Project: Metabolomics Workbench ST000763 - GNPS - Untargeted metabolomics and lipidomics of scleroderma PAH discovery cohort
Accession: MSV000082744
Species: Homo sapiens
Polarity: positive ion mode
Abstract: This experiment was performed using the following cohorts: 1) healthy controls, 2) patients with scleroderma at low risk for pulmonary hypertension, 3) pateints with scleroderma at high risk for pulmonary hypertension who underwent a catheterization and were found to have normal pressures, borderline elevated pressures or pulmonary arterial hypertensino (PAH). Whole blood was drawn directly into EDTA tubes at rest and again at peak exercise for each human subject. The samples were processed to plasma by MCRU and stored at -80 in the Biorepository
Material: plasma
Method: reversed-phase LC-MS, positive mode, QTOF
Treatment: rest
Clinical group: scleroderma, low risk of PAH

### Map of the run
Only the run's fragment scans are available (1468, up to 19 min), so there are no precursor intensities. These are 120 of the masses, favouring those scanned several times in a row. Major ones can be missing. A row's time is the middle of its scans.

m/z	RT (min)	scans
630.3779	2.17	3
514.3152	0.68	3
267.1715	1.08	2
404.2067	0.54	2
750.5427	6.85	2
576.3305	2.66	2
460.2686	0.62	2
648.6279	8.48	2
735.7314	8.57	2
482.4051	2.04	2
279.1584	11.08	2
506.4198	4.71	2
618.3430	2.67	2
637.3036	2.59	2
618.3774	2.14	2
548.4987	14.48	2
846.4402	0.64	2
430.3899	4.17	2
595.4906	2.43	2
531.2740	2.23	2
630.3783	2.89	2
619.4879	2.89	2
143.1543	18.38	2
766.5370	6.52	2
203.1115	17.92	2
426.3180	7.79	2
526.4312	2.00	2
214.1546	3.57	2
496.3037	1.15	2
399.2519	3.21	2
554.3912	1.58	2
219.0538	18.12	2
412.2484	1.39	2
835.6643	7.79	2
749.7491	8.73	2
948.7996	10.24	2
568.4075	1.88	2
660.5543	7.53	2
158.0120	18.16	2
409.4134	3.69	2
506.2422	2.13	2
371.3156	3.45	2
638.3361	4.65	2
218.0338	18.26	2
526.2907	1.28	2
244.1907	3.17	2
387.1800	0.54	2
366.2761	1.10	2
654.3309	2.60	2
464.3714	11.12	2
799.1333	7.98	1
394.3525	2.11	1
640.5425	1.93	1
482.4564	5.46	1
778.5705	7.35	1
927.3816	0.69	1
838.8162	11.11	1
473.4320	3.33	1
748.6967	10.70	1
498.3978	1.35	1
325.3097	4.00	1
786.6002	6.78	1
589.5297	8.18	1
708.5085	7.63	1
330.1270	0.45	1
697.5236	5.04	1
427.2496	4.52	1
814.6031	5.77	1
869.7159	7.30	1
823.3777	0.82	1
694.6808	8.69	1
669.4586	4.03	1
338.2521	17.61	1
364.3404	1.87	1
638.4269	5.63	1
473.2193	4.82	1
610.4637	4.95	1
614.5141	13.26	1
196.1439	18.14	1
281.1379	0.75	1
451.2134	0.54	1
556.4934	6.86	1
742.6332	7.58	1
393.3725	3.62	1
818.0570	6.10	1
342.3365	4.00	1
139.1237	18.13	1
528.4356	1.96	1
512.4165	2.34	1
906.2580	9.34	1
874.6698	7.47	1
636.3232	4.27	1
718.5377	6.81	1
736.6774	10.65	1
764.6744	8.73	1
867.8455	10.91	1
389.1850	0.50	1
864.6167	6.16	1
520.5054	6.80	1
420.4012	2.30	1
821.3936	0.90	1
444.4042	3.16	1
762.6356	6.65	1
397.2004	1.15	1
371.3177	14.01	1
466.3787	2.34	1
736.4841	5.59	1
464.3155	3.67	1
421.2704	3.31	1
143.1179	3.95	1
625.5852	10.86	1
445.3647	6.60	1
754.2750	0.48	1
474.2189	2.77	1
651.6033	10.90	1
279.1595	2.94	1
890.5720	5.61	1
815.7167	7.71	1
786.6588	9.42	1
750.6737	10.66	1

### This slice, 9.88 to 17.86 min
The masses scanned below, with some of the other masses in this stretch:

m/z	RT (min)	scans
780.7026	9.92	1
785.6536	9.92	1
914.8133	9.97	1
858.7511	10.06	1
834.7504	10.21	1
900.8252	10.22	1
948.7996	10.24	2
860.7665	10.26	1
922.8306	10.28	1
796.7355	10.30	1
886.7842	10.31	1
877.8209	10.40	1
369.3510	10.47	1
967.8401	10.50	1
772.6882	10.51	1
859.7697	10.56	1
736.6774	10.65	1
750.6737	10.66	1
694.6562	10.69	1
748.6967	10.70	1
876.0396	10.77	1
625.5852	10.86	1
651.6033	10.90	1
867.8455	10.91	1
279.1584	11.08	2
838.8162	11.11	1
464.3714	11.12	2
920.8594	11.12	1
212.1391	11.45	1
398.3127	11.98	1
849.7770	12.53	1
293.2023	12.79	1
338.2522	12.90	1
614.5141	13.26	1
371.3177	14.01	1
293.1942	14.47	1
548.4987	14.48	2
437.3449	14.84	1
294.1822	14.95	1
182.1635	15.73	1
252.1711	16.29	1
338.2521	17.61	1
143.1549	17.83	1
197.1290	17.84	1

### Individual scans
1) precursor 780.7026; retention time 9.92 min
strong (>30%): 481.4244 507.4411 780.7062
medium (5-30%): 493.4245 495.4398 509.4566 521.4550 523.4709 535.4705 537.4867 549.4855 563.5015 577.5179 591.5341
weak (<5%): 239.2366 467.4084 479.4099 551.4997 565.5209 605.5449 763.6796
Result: Fragments: 507.4411 C32H59O4+, 481.4244 C30H57O4+. Lipid: TG 45:1 (C48H90O6, [M+NH4]+). Only the total of carbons and double bonds is known.

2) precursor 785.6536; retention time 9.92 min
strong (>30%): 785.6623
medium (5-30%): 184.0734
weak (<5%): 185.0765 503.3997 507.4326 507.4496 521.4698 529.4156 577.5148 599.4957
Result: Comes out with scan 1, and the two masses fit one molecule, C48H90O6, as [M+NH4]+ there and [M+Na]+ here. Without that clue: sphingomyelin; SM 40:2;O2; C45H89N2O6P; [M+H]+.

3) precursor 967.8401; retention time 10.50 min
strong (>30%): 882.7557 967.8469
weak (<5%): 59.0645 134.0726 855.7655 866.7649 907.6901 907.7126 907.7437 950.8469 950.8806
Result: Ion formula probably C61H111N2O6+. Another ion of the same compound would help confirm this. Estimated probability 0.81.

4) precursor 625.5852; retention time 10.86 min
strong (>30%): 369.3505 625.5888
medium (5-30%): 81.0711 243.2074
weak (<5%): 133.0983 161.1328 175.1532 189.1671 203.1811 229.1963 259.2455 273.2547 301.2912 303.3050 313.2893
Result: Low-mass fragments fit 81.0711 C6H9+. Formula candidates: C38H77N2O4+ 0.62.

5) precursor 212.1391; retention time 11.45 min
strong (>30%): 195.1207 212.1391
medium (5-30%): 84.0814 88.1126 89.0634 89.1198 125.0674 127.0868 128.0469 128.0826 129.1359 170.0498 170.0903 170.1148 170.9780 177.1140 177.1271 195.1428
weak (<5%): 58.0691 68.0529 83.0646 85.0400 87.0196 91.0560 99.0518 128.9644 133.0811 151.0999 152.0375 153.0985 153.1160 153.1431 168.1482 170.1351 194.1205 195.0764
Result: Low-mass fragments fit 88.1126 C5H14N+, 85.0400 C3H5N2O+, 84.0814 C5H10N+.

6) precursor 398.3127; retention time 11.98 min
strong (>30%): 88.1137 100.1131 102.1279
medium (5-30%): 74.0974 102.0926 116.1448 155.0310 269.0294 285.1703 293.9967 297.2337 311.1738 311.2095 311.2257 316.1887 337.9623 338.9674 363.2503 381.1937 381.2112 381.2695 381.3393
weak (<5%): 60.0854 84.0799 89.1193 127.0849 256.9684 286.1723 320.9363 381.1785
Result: Low-mass fragments fit 116.1448 C7H18N+, 102.1279 C6H16N+, 102.0926 C5H12NO+, 100.1131 C6H14N+, 74.0974 C4H12N+.

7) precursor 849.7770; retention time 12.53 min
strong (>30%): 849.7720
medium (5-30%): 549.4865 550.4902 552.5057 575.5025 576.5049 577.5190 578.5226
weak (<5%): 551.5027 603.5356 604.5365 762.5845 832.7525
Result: Ion formula probably C53H102NO6+. What was isolated is the M+1 isotope of that ion.

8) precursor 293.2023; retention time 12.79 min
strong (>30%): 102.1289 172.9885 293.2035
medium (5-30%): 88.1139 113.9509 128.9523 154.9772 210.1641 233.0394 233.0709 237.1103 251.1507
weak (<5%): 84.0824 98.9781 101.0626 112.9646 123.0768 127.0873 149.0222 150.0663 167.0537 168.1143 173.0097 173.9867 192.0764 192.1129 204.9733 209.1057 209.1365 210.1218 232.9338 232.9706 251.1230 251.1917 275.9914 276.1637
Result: Low-mass fragments fit 102.1289 C6H16N+.

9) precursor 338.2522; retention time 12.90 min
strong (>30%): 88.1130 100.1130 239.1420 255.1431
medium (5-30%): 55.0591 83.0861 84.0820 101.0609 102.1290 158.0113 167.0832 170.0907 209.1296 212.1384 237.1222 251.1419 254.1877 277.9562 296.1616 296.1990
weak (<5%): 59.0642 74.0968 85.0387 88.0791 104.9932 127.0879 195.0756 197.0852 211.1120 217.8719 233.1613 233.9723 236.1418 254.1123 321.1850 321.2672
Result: Low-mass fragments fit 102.1290 C6H16N+, 100.1130 C6H14N+, 88.1130 C5H14N+, 84.0820 C5H10N+, 83.0861 C6H11+.

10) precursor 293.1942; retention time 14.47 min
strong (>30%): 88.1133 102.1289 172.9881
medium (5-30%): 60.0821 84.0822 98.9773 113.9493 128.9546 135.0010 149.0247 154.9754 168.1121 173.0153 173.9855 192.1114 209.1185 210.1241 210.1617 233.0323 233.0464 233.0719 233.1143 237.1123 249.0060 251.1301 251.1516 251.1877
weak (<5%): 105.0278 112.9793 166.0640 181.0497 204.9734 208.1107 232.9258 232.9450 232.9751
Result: Low-mass fragments fit 102.1289 C6H16N+, 88.1133 C5H14N+.

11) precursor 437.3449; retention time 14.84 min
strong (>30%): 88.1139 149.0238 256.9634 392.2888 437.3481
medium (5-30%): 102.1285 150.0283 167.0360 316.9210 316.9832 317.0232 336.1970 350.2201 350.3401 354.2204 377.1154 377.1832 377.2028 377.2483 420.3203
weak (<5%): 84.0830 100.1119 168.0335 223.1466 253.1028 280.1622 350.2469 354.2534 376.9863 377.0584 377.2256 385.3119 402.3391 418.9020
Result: Precursor loses NH3 to 420.3203, C2H7N to 392.2888. Low-mass fragments fit 102.1285 C6H16N+, 100.1119 C6H14N+.

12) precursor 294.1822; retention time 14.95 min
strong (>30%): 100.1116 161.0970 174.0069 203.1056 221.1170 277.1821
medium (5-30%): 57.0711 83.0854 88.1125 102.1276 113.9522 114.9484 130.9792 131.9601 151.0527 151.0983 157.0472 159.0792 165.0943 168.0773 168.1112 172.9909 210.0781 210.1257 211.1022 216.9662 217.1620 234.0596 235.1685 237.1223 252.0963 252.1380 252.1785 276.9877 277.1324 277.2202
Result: Precursor loses C3H6 to 252.1380. Low-mass fragments fit 102.1276 C6H16N+, 100.1116 C6H14N+, 88.1125 C5H14N+, 83.0854 C6H11+, 57.0711 C4H9+.

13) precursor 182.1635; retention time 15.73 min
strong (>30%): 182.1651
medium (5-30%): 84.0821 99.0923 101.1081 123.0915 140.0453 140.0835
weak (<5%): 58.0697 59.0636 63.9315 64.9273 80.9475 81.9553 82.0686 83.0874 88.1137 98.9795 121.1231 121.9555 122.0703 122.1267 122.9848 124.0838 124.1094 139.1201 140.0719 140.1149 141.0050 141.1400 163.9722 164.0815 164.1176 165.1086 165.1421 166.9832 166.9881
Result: Precursor loses C3H9N to 123.0915. Ion formula probably C10H20N3+. This spectrum alone may not be enough to confirm it.

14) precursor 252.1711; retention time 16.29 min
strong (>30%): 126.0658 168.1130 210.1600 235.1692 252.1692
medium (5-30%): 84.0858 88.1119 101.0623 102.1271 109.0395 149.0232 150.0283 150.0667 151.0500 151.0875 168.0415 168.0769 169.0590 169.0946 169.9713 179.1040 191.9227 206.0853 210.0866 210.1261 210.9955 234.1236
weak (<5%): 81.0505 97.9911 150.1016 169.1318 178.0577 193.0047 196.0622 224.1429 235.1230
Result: Precursor loses C3H6 to 210.1261. Low-mass fragments fit 168.1130 C8H14N3O+, 109.0395 C5H5N2O+, 102.1271 C6H16N+, 88.1119 C5H14N+.

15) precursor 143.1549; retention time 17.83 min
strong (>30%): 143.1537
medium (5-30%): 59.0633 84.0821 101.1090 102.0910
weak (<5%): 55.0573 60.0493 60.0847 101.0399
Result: Precursor loses C3H6 to 101.1090, C3H9N to 84.0821. Ion formula probably C8H19N2+. A better scan would help confirm this.

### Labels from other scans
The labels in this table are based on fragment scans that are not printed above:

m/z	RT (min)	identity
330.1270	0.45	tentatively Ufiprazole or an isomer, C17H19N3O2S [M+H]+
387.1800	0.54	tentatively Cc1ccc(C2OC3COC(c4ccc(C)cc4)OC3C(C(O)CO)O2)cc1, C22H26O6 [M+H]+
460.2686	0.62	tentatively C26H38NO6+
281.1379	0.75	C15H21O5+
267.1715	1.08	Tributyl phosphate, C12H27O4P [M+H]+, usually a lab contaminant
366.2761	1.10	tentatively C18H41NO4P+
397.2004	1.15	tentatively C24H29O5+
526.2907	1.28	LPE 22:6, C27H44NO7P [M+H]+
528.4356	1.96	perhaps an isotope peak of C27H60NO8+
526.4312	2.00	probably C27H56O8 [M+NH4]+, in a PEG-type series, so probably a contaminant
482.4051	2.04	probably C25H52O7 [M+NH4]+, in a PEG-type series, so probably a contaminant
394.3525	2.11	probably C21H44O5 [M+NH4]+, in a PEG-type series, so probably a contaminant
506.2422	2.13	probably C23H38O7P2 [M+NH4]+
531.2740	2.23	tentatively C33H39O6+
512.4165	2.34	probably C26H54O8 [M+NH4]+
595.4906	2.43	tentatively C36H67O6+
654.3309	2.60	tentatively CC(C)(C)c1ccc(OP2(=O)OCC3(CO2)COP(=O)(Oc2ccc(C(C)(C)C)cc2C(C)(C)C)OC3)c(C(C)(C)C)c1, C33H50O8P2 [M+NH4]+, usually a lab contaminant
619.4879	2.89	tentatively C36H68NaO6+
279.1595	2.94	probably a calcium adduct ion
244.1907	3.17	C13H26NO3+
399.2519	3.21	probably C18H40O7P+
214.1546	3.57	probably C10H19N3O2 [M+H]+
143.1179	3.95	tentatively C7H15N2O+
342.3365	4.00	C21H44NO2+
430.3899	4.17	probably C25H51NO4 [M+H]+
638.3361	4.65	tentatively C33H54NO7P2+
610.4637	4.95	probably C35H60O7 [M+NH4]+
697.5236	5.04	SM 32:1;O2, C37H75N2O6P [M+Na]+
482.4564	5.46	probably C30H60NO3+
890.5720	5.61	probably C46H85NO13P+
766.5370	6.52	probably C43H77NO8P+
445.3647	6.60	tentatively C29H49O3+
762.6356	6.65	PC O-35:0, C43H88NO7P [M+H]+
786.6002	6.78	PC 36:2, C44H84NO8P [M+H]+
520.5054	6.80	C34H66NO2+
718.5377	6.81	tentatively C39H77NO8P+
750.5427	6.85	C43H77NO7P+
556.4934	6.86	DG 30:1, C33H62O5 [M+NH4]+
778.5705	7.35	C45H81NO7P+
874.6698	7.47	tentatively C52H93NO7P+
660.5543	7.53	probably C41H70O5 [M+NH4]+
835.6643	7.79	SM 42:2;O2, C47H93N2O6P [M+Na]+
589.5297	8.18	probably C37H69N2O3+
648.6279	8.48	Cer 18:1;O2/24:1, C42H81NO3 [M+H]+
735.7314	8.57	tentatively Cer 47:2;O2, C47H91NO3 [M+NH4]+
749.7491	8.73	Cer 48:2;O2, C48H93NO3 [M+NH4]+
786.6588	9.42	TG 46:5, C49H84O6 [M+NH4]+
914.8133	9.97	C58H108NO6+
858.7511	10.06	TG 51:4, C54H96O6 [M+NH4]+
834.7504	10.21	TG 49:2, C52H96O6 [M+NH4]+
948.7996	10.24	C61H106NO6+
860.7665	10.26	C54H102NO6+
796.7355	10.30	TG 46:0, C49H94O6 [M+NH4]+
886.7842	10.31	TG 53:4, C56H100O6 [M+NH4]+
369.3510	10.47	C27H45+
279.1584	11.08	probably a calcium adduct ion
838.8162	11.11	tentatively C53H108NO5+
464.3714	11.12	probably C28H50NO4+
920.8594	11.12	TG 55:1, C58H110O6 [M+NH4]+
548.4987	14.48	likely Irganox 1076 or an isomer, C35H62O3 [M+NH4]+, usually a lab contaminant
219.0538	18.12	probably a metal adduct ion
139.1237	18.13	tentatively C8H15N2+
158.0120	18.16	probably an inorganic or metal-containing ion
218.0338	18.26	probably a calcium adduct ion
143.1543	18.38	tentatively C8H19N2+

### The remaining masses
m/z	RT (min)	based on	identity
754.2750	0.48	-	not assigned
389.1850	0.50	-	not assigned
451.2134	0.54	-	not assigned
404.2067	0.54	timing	probably [M+NH4]+ of the molecule that gives 387.1800 (C22H26O6)
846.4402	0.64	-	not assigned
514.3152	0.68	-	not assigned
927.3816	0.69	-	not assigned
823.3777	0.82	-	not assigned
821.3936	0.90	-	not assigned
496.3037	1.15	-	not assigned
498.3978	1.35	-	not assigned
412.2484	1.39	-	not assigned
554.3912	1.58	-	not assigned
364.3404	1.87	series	probably a PEG-type polymer or detergent, one of a series 44.026 Da apart in neutral mass
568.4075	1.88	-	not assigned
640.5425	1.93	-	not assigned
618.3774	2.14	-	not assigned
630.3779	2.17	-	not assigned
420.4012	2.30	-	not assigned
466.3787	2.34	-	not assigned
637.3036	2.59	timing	probably [M+H]+ of the molecule that gives 654.3309 (C33H50O8P2), usually a lab contaminant
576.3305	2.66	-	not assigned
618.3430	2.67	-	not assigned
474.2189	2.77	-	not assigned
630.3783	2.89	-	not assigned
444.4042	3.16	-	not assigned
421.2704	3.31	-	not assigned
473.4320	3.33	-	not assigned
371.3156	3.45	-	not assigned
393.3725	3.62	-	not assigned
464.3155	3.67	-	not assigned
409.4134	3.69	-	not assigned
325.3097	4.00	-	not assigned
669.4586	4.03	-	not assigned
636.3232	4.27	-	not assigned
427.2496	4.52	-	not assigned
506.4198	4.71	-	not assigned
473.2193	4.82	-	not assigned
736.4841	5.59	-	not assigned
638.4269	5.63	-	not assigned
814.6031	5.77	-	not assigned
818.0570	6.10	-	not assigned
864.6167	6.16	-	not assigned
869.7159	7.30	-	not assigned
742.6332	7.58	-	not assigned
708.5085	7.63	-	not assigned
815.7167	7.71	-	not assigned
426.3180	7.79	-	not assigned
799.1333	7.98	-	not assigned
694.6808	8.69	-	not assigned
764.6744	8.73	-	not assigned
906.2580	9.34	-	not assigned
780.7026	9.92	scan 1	TG 45:1, C48H90O6 [M+NH4]+
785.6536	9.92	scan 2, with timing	SM 40:2;O2, C45H89N2O6P [M+H]+, though it may just be [M+Na]+ of the molecule that gives 780.7026 (TG 45:1)
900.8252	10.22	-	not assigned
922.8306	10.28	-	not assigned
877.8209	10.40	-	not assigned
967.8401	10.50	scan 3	tentatively C61H111N2O6+
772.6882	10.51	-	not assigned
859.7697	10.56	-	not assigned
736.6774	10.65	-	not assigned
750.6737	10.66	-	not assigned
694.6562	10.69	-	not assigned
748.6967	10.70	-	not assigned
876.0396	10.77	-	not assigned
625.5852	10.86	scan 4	not assigned
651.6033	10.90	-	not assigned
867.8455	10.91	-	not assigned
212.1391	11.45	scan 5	not assigned
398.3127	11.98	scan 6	not assigned
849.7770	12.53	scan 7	perhaps an isotope peak of C53H102NO6+
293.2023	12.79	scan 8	not assigned
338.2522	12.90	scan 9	not assigned
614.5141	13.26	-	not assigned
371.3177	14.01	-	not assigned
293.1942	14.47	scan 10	not assigned
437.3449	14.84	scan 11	not assigned
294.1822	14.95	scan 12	not assigned
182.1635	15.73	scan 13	tentatively C10H20N3+
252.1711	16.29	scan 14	not assigned
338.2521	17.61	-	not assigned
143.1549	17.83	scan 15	tentatively C8H19N2+
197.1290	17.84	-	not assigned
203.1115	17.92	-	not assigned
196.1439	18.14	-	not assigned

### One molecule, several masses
- At 0.54 min, 2 masses probably come from one molecule, tentatively Cc1ccc(C2OC3COC(c4ccc(C)cc4)OC3C(C(O)CO)O2)cc1 (C22H26O6): 387.1800 [M+H]+ and 404.2067 [M+NH4]+.
- At 2.60 min, 2 masses probably come from one molecule, tentatively CC(C)(C)c1ccc(OP2(=O)OCC3(CO2)COP(=O)(Oc2ccc(C(C)(C)C)cc2C(C)(C)C)OC3)c(C(C)(C)C)c1 (C33H50O8P2), usually a lab contaminant: 654.3309 [M+NH4]+ and 637.3036 [M+H]+.